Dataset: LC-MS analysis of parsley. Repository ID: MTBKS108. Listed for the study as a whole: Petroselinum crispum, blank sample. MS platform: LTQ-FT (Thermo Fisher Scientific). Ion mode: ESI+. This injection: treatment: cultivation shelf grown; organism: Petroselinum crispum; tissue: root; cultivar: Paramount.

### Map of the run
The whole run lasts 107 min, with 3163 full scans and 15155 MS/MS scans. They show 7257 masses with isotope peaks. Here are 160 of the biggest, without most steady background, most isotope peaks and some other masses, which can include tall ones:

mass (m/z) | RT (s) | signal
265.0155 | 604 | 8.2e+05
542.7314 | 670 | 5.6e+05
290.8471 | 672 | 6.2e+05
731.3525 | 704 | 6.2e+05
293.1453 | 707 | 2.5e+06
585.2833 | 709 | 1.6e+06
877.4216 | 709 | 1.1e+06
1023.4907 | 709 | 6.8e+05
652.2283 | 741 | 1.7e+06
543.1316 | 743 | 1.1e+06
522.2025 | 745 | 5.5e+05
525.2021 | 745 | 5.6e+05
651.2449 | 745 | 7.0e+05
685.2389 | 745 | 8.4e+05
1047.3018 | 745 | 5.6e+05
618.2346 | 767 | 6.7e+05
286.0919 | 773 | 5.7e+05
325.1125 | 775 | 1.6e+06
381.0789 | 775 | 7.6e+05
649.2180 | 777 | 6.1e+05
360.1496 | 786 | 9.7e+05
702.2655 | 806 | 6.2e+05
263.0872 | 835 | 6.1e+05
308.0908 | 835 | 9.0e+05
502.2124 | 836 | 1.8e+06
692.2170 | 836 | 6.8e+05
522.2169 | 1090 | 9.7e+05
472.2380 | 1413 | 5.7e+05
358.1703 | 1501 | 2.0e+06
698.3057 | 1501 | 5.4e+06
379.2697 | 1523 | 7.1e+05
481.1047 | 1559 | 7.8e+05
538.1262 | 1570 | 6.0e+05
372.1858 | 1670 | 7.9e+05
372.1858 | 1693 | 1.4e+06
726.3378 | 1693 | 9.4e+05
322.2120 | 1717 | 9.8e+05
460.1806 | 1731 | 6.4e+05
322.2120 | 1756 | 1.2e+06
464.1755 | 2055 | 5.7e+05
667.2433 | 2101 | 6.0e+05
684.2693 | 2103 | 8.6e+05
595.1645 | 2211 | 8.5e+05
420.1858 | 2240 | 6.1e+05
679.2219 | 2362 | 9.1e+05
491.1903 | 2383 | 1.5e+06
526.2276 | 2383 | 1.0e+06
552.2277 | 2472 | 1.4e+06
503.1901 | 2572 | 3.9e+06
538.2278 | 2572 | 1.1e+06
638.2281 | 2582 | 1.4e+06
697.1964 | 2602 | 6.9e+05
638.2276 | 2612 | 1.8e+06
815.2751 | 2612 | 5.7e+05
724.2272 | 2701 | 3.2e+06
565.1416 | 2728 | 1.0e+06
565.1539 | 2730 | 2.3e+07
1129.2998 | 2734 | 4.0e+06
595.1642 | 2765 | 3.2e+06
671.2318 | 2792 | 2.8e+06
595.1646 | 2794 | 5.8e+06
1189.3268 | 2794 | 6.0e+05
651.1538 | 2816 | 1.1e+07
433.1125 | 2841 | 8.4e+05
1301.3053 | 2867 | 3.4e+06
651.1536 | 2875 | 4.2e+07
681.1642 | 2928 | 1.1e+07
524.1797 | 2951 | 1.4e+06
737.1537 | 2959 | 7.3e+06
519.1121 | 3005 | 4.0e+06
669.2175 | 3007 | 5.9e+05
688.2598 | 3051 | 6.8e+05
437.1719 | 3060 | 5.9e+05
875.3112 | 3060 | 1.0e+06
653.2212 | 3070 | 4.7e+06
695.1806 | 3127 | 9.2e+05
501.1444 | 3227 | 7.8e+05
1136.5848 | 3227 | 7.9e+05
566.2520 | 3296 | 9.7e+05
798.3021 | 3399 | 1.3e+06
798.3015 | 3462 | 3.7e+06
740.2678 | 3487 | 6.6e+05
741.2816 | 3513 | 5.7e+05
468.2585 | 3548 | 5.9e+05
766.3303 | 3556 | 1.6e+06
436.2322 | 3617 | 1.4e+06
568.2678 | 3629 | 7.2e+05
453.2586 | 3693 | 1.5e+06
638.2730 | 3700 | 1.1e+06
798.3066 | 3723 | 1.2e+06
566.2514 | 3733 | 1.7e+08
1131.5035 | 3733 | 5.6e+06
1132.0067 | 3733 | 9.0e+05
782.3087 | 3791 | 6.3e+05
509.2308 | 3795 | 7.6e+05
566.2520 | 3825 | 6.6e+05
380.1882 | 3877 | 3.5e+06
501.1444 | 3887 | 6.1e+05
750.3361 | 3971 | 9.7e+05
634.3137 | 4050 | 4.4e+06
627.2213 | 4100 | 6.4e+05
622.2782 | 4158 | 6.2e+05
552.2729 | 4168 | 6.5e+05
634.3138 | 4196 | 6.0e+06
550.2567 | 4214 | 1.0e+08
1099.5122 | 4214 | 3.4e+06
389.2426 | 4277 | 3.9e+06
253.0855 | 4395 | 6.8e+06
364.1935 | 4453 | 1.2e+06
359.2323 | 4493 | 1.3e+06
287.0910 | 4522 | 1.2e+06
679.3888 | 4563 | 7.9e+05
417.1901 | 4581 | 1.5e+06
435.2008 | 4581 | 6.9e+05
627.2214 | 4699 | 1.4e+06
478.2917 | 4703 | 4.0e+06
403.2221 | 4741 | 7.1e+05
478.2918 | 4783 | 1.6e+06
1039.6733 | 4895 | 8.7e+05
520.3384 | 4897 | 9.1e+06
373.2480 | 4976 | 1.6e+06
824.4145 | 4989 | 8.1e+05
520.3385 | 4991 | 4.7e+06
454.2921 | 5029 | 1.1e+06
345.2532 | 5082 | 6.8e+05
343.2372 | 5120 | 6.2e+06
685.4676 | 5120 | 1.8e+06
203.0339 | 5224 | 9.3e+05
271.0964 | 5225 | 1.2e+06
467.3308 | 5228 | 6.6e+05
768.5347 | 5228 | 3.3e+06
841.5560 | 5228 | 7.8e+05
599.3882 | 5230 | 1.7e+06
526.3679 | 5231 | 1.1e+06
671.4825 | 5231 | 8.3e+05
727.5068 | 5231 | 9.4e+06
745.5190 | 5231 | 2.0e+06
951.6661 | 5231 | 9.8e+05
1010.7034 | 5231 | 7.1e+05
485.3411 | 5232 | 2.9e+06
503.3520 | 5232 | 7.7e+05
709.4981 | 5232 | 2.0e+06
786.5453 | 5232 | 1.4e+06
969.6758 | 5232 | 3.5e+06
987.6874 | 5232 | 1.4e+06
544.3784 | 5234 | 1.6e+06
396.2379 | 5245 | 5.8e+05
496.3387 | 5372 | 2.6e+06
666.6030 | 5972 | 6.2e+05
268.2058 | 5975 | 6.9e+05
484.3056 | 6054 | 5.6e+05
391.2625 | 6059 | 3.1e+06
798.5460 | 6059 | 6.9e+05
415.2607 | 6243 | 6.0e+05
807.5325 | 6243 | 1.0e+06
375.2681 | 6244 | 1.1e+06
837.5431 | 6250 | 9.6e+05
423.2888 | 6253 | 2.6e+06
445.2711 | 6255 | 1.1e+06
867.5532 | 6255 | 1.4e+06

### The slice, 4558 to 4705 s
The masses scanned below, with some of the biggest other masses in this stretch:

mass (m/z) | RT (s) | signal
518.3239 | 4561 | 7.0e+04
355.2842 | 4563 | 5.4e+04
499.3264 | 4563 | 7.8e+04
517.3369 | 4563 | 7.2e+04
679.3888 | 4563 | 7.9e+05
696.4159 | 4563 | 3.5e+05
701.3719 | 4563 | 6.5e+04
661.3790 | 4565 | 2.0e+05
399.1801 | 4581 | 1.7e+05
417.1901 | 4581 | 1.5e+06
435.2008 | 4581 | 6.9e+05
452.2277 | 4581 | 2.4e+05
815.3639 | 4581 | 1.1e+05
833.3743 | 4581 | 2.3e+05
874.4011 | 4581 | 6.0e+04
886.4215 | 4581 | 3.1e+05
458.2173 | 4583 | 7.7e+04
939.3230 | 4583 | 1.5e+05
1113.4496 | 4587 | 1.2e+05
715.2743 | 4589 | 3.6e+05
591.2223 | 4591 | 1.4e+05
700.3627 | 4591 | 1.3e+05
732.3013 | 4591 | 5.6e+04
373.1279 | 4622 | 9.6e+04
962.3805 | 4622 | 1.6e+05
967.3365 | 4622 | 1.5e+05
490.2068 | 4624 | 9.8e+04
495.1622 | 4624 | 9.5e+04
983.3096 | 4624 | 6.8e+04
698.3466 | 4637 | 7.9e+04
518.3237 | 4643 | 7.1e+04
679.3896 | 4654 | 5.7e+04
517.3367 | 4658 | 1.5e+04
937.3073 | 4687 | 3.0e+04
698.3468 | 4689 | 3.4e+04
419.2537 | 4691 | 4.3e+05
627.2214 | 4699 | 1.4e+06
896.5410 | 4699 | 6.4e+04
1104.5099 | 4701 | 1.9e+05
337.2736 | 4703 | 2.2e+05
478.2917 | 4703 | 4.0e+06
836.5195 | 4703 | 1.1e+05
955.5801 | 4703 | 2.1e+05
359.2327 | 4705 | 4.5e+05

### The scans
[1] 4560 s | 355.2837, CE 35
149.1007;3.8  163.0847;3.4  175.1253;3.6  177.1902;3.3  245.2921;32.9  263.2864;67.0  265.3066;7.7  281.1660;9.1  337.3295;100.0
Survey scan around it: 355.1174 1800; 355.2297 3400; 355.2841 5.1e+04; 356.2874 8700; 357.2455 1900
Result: Best ion formula, uncertain: C21H39O4+. A better scan would help confirm this. Much of the strong signal is not assigned to this ion.

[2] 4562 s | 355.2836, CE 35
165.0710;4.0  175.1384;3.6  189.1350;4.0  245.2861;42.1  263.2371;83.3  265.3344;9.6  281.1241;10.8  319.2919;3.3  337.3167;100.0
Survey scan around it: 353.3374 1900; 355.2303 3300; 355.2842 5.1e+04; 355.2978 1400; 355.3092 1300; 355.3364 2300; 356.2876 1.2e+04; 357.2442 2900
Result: Best ion formula, uncertain: C21H39O4+.

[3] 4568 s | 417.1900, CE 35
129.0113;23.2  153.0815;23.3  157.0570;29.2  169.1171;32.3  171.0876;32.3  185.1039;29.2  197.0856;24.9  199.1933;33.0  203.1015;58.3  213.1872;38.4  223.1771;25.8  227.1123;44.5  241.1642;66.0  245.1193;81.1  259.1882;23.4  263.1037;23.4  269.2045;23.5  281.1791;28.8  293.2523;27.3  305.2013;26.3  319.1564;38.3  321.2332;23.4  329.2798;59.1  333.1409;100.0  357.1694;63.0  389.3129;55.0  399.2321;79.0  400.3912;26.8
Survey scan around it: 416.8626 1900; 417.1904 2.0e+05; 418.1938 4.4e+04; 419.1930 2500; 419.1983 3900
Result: Neutral losses: C2H4O2 to 357.1694. Fragments with one fitting formula: 171.0876 C6H11N4O2+. Formula: undetermined. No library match.

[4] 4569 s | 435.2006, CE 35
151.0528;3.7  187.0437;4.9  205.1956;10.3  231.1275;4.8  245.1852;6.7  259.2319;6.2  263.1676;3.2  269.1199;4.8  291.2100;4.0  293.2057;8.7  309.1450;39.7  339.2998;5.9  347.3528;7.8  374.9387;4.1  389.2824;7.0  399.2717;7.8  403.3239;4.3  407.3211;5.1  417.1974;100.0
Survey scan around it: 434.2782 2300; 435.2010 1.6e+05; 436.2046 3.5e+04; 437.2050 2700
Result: Best ion formula, uncertain: C23H31O8+. This spectrum alone may not be enough to confirm it. Much of the strong signal is not assigned to this ion.

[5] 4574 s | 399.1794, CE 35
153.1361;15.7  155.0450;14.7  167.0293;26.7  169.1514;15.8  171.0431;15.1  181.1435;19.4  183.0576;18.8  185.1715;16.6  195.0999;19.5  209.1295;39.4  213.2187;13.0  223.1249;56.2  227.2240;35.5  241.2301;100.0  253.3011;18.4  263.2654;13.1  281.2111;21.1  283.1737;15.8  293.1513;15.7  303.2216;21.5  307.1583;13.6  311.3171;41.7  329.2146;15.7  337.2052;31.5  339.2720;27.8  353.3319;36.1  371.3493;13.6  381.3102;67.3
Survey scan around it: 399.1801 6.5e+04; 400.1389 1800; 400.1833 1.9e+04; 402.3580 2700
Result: Fragments with one fitting formula: 155.0450 C6H7N2O3+. Formula: undetermined. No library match.

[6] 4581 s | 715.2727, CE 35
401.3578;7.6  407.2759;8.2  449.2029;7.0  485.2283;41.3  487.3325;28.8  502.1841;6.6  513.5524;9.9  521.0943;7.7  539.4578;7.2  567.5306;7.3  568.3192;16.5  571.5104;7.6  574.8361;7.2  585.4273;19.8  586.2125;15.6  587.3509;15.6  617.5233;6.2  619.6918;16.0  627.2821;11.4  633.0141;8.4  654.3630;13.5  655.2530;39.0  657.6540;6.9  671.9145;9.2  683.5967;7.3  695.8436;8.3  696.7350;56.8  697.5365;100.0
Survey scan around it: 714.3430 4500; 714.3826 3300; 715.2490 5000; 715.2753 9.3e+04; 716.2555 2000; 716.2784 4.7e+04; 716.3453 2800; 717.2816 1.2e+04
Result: Best ion formula, uncertain: C38H44NaO12+. Much of the strong signal is not assigned to this ion.

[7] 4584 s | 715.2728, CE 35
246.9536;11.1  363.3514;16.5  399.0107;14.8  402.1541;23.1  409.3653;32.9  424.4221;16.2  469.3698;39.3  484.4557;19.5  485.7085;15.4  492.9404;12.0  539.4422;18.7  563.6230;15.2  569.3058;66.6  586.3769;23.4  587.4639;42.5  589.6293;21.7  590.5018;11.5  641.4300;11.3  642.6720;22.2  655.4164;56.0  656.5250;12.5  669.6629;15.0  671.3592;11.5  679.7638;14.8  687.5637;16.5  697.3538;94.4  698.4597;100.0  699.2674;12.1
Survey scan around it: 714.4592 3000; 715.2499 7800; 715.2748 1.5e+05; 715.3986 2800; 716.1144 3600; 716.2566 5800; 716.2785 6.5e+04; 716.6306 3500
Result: Best ion formula, uncertain: C38H44NaO12+. Much of the strong signal is not assigned to this ion.

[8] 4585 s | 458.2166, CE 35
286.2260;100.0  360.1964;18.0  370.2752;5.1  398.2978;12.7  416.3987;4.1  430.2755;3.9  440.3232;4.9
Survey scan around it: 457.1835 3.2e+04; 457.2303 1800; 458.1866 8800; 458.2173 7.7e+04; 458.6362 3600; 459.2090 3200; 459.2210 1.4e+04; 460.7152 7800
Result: Ranked ion formulas (unconfirmed): C17H36N3O9S+, score 0.28. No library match.

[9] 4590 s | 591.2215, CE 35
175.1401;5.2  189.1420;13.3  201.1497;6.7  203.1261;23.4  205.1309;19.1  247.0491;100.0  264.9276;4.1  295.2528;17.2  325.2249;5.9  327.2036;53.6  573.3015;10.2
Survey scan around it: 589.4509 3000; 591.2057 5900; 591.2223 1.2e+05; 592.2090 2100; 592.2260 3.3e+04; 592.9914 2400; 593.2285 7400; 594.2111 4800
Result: Formula: undetermined. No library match.

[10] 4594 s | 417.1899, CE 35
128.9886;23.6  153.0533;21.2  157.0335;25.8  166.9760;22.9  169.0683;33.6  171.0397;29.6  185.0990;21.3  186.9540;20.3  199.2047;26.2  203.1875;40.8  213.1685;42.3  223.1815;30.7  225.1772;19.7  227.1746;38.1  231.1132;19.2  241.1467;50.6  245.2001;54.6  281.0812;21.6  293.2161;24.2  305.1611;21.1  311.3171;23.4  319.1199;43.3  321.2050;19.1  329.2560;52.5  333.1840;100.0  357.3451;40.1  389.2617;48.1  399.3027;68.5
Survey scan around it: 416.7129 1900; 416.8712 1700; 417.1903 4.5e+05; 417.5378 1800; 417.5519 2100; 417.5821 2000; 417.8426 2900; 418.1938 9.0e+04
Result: Fragments with one fitting formula: 171.0397 C6H7N2O4+. Formula: undetermined. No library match.

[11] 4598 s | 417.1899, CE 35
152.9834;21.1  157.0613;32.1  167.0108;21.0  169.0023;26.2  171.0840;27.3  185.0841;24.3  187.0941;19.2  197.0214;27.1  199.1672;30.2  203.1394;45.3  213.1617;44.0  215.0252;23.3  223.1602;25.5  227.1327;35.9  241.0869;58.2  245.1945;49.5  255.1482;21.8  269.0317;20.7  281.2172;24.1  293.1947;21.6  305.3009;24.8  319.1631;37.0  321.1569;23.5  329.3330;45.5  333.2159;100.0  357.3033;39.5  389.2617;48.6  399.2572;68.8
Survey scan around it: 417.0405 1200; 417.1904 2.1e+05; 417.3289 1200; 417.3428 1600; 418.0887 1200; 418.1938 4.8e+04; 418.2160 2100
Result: Fragments with one fitting formula: 157.0613 C6H9N2O3+. Formula: undetermined. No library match.

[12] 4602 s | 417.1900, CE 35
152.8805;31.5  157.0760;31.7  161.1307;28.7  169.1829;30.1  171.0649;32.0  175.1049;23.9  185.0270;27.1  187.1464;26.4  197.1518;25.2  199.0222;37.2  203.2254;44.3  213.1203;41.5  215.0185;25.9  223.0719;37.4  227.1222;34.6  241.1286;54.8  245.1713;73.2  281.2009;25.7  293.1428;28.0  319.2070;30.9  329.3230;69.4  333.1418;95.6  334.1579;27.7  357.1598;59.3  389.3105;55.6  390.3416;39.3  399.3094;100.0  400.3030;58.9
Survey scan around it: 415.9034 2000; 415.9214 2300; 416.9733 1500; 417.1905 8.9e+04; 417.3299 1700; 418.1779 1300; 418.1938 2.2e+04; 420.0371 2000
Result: Fragments with one fitting formula: 157.0760 C10H9N2+. Formula: undetermined. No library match.

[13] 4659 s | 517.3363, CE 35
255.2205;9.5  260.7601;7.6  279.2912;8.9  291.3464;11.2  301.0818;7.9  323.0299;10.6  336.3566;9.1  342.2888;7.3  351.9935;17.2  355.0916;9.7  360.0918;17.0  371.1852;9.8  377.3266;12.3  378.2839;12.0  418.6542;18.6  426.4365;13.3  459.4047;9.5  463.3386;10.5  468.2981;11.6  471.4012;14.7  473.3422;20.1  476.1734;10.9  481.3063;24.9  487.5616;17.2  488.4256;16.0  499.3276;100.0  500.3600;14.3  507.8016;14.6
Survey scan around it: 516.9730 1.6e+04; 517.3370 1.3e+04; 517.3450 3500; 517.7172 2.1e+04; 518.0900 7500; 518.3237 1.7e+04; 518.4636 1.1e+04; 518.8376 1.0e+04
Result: Neutral losses: H2O to 499.3276. Ranked ion formulas (unconfirmed): C28H45N4O5+, score 0.16. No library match. The spectrum may be mixed.

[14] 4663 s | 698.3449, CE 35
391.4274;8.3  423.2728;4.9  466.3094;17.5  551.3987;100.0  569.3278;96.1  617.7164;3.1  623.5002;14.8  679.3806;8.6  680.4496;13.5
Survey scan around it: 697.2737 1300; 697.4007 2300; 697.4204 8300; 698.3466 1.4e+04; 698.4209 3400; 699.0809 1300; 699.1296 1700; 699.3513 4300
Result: Ranked ion formulas (unconfirmed): C38H53NO9P+, score 0.11. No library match.

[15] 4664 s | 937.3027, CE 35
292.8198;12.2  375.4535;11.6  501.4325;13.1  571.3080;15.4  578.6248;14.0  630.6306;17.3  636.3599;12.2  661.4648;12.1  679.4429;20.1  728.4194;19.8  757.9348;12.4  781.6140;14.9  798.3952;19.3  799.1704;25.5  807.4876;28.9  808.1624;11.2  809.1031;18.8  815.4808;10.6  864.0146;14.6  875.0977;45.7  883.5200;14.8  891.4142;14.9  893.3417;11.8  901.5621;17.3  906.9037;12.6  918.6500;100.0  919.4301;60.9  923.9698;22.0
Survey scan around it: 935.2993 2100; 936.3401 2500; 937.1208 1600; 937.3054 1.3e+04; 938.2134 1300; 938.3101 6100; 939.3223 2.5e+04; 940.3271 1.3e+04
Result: Best ion formula, uncertain: C36H57O28+. Much of the strong signal is not assigned to this ion.

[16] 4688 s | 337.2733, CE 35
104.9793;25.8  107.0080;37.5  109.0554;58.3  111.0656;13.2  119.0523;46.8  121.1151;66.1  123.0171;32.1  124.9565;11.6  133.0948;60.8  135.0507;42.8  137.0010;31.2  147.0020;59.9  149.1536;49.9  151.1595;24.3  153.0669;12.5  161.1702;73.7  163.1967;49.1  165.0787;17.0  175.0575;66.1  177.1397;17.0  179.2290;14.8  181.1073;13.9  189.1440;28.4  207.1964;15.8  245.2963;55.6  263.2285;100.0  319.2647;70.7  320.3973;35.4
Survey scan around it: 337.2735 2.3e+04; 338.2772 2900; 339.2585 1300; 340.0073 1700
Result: Best ion formula, uncertain: C21H37O3+. Much of the strong signal is not assigned to this ion.

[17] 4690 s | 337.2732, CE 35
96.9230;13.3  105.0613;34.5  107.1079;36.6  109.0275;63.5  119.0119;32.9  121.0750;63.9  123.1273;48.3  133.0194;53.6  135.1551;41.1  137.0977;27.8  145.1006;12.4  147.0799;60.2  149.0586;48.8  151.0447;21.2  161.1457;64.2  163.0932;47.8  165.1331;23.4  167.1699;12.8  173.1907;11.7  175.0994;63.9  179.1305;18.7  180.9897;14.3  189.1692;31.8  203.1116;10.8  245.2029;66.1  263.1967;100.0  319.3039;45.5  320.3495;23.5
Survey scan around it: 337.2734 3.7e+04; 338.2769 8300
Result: Best ion formula, uncertain: C21H37O3+. A better scan would help confirm this. Much of the strong signal is not assigned to this ion.

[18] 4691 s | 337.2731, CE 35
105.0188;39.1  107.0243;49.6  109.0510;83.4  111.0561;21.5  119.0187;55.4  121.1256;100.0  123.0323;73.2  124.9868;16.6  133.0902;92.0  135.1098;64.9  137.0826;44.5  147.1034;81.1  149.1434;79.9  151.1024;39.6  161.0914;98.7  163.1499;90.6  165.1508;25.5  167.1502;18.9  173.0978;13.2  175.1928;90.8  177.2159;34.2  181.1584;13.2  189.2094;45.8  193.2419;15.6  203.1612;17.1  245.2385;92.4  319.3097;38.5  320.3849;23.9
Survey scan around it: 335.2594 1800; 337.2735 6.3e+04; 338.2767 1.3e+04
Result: Best ion formula, uncertain: C21H37O3+. A better scan would help confirm this. Much of the strong signal is not assigned to this ion.

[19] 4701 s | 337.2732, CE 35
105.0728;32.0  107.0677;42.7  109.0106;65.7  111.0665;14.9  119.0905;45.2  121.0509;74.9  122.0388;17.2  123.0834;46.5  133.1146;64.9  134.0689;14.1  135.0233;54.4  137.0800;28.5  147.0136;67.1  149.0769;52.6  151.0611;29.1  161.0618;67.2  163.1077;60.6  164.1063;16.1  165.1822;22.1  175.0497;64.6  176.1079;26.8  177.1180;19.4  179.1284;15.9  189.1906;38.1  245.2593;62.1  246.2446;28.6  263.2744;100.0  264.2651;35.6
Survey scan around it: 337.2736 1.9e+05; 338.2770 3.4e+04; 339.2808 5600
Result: Best ion formula, uncertain: C21H37O3+. Much of the strong signal is not assigned to this ion.

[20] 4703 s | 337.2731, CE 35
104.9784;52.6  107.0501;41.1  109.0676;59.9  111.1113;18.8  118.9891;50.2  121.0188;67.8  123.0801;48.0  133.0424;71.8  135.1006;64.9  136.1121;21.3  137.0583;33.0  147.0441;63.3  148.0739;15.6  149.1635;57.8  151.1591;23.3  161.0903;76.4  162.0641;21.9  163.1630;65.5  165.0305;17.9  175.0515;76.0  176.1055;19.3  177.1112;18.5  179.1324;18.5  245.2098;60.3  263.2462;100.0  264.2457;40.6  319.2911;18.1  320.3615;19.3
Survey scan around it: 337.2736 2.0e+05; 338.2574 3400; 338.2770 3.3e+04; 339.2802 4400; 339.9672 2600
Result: Fragments with one fitting formula: 136.1121 C9H14N+. Formula: undetermined. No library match.

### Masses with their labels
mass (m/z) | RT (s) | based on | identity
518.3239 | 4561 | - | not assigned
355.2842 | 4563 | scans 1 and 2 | tentatively C21H39O4+ (the spectrum may be mixed)
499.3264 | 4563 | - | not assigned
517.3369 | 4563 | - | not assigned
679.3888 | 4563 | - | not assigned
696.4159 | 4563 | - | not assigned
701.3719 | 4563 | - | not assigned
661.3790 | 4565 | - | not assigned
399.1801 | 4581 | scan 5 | not assigned
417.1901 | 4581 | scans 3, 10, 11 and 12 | not assigned
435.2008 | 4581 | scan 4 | tentatively C23H31O8+ (the spectrum may be mixed), which with 452.2277 and 886.4215 fits [M+H]+ of C23H30O8
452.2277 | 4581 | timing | probably [M+NH4]+ of the molecule that gives 435.2008 (tentatively C23H30O8)
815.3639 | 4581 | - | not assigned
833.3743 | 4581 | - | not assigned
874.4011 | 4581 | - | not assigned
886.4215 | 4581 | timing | probably [2M+NH4]+ of the molecule that gives 435.2008 (tentatively C23H30O8)
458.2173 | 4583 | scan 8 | not assigned
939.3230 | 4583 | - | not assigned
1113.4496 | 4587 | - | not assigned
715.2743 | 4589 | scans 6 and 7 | tentatively C38H44NaO12+ (the spectrum may be mixed)
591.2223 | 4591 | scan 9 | not assigned
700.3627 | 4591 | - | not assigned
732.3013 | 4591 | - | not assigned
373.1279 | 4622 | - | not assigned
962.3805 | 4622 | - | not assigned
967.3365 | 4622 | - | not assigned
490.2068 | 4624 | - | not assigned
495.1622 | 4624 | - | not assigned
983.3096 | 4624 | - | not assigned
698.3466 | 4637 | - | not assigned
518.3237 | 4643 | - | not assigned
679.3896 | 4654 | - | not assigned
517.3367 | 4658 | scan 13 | not assigned
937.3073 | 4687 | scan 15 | tentatively C36H57O28+ (the spectrum may be mixed)
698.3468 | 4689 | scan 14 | not assigned
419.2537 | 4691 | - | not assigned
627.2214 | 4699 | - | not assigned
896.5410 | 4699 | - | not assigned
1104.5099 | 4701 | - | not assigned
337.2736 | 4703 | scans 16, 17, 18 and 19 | tentatively C21H37O3+ (the spectrum may be mixed)
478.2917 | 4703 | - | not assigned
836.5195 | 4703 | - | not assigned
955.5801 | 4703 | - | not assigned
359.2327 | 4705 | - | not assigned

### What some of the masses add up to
- At 4581 s, 3 masses probably come from one molecule, C23H30O8: 435.2008 [M+H]+, 452.2277 [M+NH4]+ and 886.4215 [2M+NH4]+.